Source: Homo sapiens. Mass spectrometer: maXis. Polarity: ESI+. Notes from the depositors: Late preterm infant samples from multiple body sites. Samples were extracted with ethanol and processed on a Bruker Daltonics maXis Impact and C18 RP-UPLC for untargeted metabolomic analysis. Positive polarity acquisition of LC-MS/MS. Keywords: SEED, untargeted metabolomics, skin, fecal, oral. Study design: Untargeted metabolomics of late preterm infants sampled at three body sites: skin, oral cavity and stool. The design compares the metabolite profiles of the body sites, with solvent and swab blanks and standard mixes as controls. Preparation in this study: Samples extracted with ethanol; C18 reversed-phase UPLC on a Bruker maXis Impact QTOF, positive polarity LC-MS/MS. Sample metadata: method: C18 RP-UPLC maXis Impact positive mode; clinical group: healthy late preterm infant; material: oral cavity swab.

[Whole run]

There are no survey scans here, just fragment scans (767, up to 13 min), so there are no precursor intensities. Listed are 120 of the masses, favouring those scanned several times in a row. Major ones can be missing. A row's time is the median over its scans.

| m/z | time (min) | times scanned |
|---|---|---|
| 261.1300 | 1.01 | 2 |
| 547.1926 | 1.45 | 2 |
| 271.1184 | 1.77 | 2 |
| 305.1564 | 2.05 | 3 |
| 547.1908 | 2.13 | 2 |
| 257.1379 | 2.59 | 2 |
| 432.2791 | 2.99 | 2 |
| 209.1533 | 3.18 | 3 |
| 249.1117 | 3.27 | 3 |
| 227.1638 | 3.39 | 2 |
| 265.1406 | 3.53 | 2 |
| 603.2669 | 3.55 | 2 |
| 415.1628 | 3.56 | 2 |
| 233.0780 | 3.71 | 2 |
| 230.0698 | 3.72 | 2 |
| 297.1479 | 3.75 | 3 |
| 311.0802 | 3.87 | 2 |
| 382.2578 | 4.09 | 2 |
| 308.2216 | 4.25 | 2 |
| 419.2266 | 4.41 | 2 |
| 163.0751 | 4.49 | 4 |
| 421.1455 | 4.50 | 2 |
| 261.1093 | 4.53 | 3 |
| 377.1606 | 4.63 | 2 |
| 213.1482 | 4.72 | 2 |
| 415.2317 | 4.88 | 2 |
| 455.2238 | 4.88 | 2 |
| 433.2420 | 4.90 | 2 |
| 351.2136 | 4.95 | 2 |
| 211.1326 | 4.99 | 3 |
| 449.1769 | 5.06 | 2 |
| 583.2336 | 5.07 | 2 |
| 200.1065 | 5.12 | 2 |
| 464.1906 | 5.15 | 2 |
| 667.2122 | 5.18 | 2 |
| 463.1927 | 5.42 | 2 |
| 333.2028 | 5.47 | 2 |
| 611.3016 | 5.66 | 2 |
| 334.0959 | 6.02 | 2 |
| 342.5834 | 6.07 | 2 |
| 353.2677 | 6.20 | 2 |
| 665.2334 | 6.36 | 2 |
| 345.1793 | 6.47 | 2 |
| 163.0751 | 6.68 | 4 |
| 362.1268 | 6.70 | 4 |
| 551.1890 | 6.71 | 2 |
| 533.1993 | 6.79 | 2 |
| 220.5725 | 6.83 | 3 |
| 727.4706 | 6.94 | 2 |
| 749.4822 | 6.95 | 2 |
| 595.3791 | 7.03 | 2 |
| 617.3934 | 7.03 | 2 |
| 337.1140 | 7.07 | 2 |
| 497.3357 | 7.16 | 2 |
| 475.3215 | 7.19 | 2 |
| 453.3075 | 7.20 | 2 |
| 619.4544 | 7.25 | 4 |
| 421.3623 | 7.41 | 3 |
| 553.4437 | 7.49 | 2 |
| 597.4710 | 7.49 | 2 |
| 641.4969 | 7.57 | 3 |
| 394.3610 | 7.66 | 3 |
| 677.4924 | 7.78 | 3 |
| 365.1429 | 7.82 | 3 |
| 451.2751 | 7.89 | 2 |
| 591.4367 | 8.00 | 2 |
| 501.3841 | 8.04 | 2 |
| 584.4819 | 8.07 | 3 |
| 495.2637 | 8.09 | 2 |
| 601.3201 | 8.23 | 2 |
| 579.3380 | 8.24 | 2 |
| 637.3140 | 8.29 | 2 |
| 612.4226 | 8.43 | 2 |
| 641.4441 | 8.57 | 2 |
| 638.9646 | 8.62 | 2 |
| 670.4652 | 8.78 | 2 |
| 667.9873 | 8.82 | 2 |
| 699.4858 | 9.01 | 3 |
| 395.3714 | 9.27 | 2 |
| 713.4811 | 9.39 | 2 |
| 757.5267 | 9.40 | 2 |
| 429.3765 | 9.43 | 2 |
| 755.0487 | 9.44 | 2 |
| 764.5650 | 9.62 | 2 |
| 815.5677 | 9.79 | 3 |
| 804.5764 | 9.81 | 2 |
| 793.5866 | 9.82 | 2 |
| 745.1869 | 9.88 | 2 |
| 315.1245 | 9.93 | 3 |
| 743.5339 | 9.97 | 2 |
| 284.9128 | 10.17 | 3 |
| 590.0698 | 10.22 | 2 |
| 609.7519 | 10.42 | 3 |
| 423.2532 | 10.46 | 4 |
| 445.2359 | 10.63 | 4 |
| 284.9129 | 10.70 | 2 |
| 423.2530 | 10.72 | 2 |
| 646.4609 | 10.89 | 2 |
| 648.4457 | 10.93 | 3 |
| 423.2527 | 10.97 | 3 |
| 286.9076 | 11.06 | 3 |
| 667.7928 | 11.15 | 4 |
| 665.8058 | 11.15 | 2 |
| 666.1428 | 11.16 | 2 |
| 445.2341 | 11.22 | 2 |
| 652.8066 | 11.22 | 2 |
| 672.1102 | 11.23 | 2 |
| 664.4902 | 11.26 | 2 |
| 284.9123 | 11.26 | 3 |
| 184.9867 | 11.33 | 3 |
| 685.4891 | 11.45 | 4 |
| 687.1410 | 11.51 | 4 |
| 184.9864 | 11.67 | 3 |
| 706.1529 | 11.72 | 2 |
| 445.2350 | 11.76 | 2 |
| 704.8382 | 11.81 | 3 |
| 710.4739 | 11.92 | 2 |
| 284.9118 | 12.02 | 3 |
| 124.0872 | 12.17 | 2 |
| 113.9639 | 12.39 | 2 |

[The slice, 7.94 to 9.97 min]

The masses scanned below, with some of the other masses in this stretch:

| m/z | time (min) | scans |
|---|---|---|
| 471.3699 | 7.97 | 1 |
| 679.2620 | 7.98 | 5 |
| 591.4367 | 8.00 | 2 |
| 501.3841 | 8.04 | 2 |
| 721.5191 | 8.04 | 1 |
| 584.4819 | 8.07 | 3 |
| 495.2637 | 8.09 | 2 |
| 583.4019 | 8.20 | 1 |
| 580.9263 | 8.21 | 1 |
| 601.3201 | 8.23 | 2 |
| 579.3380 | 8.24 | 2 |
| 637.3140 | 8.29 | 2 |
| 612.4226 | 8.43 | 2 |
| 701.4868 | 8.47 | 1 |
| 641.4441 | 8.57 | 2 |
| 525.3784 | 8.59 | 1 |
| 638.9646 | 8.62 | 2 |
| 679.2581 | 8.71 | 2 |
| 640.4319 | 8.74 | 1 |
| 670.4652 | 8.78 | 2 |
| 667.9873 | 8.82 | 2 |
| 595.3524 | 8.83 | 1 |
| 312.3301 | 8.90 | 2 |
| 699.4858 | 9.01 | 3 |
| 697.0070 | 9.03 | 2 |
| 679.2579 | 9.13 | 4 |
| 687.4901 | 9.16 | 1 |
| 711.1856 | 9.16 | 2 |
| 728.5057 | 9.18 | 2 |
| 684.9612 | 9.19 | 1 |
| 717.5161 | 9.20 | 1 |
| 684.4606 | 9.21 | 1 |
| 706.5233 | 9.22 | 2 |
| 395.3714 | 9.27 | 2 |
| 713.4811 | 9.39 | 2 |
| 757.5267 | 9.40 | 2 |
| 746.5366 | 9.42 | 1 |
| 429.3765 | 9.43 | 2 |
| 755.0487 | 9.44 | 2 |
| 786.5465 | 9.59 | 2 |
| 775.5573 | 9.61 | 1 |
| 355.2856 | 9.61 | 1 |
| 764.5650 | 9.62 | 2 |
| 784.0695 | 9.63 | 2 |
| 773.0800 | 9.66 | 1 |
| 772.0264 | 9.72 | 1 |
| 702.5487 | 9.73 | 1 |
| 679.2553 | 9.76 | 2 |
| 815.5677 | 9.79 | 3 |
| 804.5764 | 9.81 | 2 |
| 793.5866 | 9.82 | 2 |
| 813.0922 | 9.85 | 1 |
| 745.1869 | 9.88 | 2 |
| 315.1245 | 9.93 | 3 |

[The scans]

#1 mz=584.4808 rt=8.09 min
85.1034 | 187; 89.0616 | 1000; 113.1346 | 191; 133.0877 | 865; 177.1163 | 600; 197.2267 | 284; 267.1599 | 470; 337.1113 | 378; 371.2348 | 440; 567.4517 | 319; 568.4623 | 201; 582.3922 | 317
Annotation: Best ion formula, uncertain: C30H66NO9+. A better scan would help confirm this.

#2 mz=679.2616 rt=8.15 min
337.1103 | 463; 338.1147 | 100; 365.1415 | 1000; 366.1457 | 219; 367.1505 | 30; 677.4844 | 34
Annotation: Tentative formulas, best first: C33H43O15+, score 0.36.

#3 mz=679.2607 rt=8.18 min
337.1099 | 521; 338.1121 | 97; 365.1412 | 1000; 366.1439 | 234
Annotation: Tentative formulas, best first: C33H43O15+, score 0.37.

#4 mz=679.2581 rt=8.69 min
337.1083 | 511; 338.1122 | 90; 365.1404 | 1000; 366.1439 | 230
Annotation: Tentative formulas, best first: C33H43O15+, score 0.26.

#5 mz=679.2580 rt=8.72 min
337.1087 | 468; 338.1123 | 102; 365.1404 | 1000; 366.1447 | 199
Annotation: Tentative formulas, best first: C33H43O15+, score 0.23.

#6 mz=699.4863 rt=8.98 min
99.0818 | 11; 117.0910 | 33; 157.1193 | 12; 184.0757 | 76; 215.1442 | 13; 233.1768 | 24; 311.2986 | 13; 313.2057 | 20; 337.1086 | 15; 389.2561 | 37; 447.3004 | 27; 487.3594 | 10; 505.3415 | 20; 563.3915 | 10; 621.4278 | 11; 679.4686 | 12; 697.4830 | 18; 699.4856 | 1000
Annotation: Best ion formula, uncertain: C38H69NO8P+. The selected precursor is its M+1 isotope peak. (p = 0.51)

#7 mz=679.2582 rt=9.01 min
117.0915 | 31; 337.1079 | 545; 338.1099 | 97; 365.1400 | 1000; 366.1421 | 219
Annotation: Tentative formulas, best first: C33H43O15+, score 0.39; C31H44NaO15+, score 0.16.

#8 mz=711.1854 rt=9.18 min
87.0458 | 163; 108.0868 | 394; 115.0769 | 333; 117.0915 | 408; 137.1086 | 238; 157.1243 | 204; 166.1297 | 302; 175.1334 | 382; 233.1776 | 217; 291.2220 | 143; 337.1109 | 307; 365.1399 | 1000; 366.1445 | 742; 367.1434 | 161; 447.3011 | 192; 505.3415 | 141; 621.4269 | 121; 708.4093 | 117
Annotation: Small ions: 137.1086 C8H13N2+, 115.0769 C6H11O2+.

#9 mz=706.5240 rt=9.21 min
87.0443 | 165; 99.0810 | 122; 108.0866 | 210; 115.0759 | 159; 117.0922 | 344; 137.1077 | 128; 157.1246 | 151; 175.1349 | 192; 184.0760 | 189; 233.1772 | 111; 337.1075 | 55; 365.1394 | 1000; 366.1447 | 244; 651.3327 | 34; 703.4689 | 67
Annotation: Small ions: 137.1077 C8H13N2+, 87.0443 C4H7O2+.

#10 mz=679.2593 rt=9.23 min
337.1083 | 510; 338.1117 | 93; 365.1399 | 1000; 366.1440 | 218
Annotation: Tentative formulas, best first: C33H43O15+, score 0.28.

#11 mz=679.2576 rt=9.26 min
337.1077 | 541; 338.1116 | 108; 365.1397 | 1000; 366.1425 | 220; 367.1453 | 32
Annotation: Tentative formulas, best first: C33H43O15+, score 0.27; C31H44NaO15+, score 0.09.

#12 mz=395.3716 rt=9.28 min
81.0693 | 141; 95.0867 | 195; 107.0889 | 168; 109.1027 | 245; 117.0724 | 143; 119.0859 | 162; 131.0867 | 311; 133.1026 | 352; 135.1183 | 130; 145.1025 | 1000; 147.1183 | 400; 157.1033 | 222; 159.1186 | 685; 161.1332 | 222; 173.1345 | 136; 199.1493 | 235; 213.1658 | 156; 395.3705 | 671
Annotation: Best ion formula, uncertain: C29H47+. (p = 0.85). Likely class: Steroids and steroid derivatives. A better scan would help confirm this.
Fragment ions: m/z 395.3705 precursor | m/z 199.1493 C15H19+ | m/z 161.1332 C12H17+ | m/z 147.1183 C11H15+ | m/z 145.1025 C11H13+ | m/z 135.1183 C10H15+ | m/z 133.1026 C10H13+ | m/z 131.0867 C10H11+ | m/z 119.0859 C9H11+ | m/z 109.1027 C8H13+ | m/z 95.0867 C7H11+ | m/z 81.0693 C6H9+
Possible structures (probability): 13% Ikshusterol, CCC(CCC(C)C1CCC2C3C(O)C=C4CC(O)CCC4(C)C3CCC12C)C(C)C as [M+H-2H2O]+ | 3% Stigmast-4-ene-3,6-diol, CCC(CCC(C)C1CCC2C3CC(O)C4=CC(O)CCC4(C)C3CCC12C)C(C)C as [M+H-2H2O]+ | 3% CCC(CCC(C)C1CCC2C3C=CC4=CC=CCC4(C)C3CCC12C)C(C)C as [M+H]+ | 81% something else

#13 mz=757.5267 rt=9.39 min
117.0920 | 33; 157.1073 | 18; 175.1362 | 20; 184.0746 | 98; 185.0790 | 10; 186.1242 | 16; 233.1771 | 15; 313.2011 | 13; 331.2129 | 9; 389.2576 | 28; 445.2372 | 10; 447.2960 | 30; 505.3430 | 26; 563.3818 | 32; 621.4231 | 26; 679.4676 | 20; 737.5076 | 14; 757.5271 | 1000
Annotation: Best ion formula, uncertain: C42H75N2NaO6P+. Another ion of the same compound would help confirm this. (p = 0.87).
Fragment ions: m/z 757.5271 precursor | m/z 186.1242 C11H17NNa+ | m/z 117.0920 C6H13O2+

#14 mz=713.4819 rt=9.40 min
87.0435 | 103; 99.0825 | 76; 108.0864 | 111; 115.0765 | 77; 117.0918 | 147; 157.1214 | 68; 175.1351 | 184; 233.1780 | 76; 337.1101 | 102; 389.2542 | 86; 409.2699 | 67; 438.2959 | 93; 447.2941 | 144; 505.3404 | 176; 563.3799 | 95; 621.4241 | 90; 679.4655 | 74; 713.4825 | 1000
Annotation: Small ions: 87.0435 C4H7O2+.

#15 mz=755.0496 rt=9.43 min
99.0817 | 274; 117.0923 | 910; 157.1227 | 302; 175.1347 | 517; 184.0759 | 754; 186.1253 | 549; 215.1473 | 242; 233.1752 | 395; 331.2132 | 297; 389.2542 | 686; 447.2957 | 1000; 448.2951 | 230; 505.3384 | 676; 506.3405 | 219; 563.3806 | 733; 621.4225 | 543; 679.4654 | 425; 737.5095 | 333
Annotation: Small ions: 117.0923 C6H13O2+.

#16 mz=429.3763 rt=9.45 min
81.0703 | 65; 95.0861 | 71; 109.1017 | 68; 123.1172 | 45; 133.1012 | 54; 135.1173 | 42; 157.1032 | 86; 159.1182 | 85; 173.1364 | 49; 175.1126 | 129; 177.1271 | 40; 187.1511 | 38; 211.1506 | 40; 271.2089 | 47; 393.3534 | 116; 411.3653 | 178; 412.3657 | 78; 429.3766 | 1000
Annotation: Tentatively CCC(CCC(C)C1CCC2C3C(=O)C=C4CC(O)CCC4(C)C3CCC12C)C(C)C or a related isomer (C29H48O2, [M+H]+). (p = 0.51). Likely class: Steroids and steroid derivatives.
Fragment ions: m/z 429.3766 precursor | m/z 411.3653 C29H47O+ (H2O lost) | m/z 393.3534 C29H45+ (2 H2O lost) | m/z 177.1271 C12H17O+ | m/z 175.1126 C12H15O+ | m/z 159.1182 C12H15+ | m/z 135.1173 C10H15+ | m/z 133.1012 C10H13+ | m/z 123.1172 C9H15+ | m/z 109.1017 C8H13+ | m/z 95.0861 C7H11+ | m/z 81.0703 C6H9+
Possible structures for C29H48O2 [M+H]+ (probability): 35% CCC(CCC(C)C1CCC2C3C(=O)C=C4CC(O)CCC4(C)C3CCC12C)C(C)C | 7% CCC(CCC(C)C1CCC2C3C(C=O)=C4CC(O)CCC4(C)C3CCC12C)C(C)C | 5% Stigmastane-3,6-dione, CCC(CCC(C)C1CCC2C3CC(=O)C4CC(=O)CCC4(C)C3CCC12C)C(C)C | 53% something else

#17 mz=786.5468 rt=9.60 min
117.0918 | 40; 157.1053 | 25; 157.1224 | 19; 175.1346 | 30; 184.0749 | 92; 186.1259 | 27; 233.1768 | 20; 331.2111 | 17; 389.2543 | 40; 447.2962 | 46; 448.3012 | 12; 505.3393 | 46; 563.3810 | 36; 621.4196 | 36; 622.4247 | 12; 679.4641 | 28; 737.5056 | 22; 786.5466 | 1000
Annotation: Best ion formula, uncertain: C44H78NNaO7P+. Another ion of the same compound would help confirm this. (p = 0.76).
Fragment ions: m/z 786.5466 precursor | m/z 157.1224 C9H17O2+ | m/z 117.0918 C6H13O2+

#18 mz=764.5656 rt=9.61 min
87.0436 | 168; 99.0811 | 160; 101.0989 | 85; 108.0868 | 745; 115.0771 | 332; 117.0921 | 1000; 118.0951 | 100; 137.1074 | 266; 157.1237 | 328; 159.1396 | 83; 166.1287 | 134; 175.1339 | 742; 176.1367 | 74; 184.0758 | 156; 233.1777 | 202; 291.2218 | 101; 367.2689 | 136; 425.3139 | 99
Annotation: A weak lead: PC O-36:6, C44H78NO7P, [M+H]+. A better scan would help confirm this. (p = 0.62).
Fragment ions: m/z 425.3139 C25H46O3P+ | m/z 184.0758 C12H10NO+ | m/z 175.1339 C9H19O3+ | m/z 157.1237 C9H17O2+ | m/z 117.0921 C6H13O2+ | m/z 99.0811 C6H11O+ | m/z 87.0436 C4H7O2+

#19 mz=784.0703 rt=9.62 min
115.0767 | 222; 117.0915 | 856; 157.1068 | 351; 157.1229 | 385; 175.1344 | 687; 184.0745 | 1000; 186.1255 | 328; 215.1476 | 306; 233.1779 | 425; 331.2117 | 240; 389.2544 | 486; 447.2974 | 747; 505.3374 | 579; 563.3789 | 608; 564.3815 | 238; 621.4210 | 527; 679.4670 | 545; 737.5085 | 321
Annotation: Small ions: 115.0767 C6H11O2+.

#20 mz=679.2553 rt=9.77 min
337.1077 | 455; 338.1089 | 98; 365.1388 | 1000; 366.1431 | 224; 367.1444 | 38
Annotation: Tentative formulas, best first: C40H39O10+, score 0.17.

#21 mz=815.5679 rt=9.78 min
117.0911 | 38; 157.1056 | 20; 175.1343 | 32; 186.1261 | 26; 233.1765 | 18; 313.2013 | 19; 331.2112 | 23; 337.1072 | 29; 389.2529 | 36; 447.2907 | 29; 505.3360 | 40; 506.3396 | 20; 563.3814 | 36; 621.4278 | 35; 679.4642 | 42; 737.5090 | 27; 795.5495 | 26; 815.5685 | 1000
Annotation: Unassigned.

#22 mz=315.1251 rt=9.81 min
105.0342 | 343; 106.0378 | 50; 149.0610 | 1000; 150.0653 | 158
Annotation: [M+H]+ of C18H18O5; probably Diethylene glycol dibenzoate, O=C(OCCOCCOC(=O)c1ccccc1)c1ccccc1 or a near isomer. (p = 0.89).
Fragment ions: m/z 149.0610 C9H9O2+ | m/z 105.0342 C7H5O+
Possible structures for C18H18O5 [M+H]+ (probability): 45% Diethylene glycol dibenzoate, O=C(OCCOCCOC(=O)c1ccccc1)c1ccccc1 | 55% something else

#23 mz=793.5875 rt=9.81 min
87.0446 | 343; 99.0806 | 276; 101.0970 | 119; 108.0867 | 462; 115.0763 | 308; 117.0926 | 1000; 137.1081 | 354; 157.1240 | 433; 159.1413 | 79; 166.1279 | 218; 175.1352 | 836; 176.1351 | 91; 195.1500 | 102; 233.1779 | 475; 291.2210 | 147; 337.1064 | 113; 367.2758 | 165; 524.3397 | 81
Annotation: Small ions: 137.1081 C8H13N2+, 87.0446 C4H7O2+.

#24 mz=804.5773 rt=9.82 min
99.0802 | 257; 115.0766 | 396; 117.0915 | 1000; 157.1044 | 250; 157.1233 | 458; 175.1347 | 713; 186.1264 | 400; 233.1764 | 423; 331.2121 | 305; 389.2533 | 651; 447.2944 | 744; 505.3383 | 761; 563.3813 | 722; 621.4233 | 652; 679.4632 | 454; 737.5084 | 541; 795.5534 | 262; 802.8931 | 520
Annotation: No confident match or formula.

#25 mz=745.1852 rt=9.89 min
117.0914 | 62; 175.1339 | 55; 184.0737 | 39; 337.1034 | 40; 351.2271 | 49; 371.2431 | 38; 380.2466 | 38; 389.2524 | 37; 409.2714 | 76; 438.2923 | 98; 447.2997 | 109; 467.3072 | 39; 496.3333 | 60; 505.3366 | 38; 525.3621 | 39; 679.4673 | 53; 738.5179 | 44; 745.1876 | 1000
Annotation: Unassigned.

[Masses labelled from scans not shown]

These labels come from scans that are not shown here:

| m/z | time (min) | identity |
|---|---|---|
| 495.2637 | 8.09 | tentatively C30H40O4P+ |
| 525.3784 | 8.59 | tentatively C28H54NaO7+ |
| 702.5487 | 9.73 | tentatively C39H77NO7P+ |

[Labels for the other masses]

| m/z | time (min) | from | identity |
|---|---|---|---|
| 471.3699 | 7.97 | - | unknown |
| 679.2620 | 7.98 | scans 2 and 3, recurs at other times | unknown (perhaps background, or a peak's tail) |
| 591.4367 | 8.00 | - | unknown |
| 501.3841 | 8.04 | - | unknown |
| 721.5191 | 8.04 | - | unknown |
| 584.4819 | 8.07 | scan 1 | tentatively C30H66NO9+ |
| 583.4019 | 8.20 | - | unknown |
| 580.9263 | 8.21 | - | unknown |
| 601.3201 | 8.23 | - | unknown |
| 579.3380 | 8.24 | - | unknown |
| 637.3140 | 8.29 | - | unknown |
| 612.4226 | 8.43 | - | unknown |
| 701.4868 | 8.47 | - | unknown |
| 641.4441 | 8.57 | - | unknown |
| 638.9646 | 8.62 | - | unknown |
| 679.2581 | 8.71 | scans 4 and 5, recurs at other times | unknown (perhaps background, or a peak's tail) |
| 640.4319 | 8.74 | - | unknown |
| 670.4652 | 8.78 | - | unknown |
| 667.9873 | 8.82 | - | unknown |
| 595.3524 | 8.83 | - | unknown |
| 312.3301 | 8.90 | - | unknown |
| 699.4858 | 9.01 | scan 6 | perhaps an isotope peak of C38H69NO8P+ |
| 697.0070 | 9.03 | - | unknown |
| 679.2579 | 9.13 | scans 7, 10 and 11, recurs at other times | unknown (perhaps background, or a peak's tail) |
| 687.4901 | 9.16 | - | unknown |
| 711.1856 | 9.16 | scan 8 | unknown |
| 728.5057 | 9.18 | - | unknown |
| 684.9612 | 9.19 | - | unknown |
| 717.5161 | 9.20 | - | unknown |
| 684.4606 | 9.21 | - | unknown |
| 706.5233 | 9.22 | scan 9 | unknown |
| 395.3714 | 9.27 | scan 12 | tentatively C29H47+ |
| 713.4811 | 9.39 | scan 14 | unknown |
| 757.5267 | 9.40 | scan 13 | tentatively C42H75N2NaO6P+ |
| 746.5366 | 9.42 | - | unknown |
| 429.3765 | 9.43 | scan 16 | tentatively CCC(CCC(C)C1CCC2C3C(=O)C=C4CC(O)CCC4(C)C3CCC12C)C(C)C or an isomer, C29H48O2 [M+H]+ |
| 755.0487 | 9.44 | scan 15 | unknown |
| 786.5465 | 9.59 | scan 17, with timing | probably [M+Na]+ of the molecule that gives 764.5650 (tentatively PC O-36:6) |
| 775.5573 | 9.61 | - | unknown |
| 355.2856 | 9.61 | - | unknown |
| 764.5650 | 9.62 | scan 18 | tentatively PC O-36:6, C44H78NO7P [M+H]+ |
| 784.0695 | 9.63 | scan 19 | unknown |
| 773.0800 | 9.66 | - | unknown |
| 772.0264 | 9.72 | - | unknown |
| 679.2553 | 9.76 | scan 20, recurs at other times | unknown (perhaps background, or a peak's tail) |
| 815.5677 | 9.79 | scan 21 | unknown |
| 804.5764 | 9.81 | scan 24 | unknown |
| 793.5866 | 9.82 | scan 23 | unknown |
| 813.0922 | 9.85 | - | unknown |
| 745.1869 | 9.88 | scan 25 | unknown |
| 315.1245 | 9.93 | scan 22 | likely Diethylene glycol dibenzoate or an isomer, C18H18O5 [M+H]+, usually a lab contaminant |

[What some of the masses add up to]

- At 9.62 min, 2 masses probably come from one molecule, tentatively PC O-36:6 (C44H78NO7P): 764.5650 [M+H]+ and 786.5465 [M+Na]+.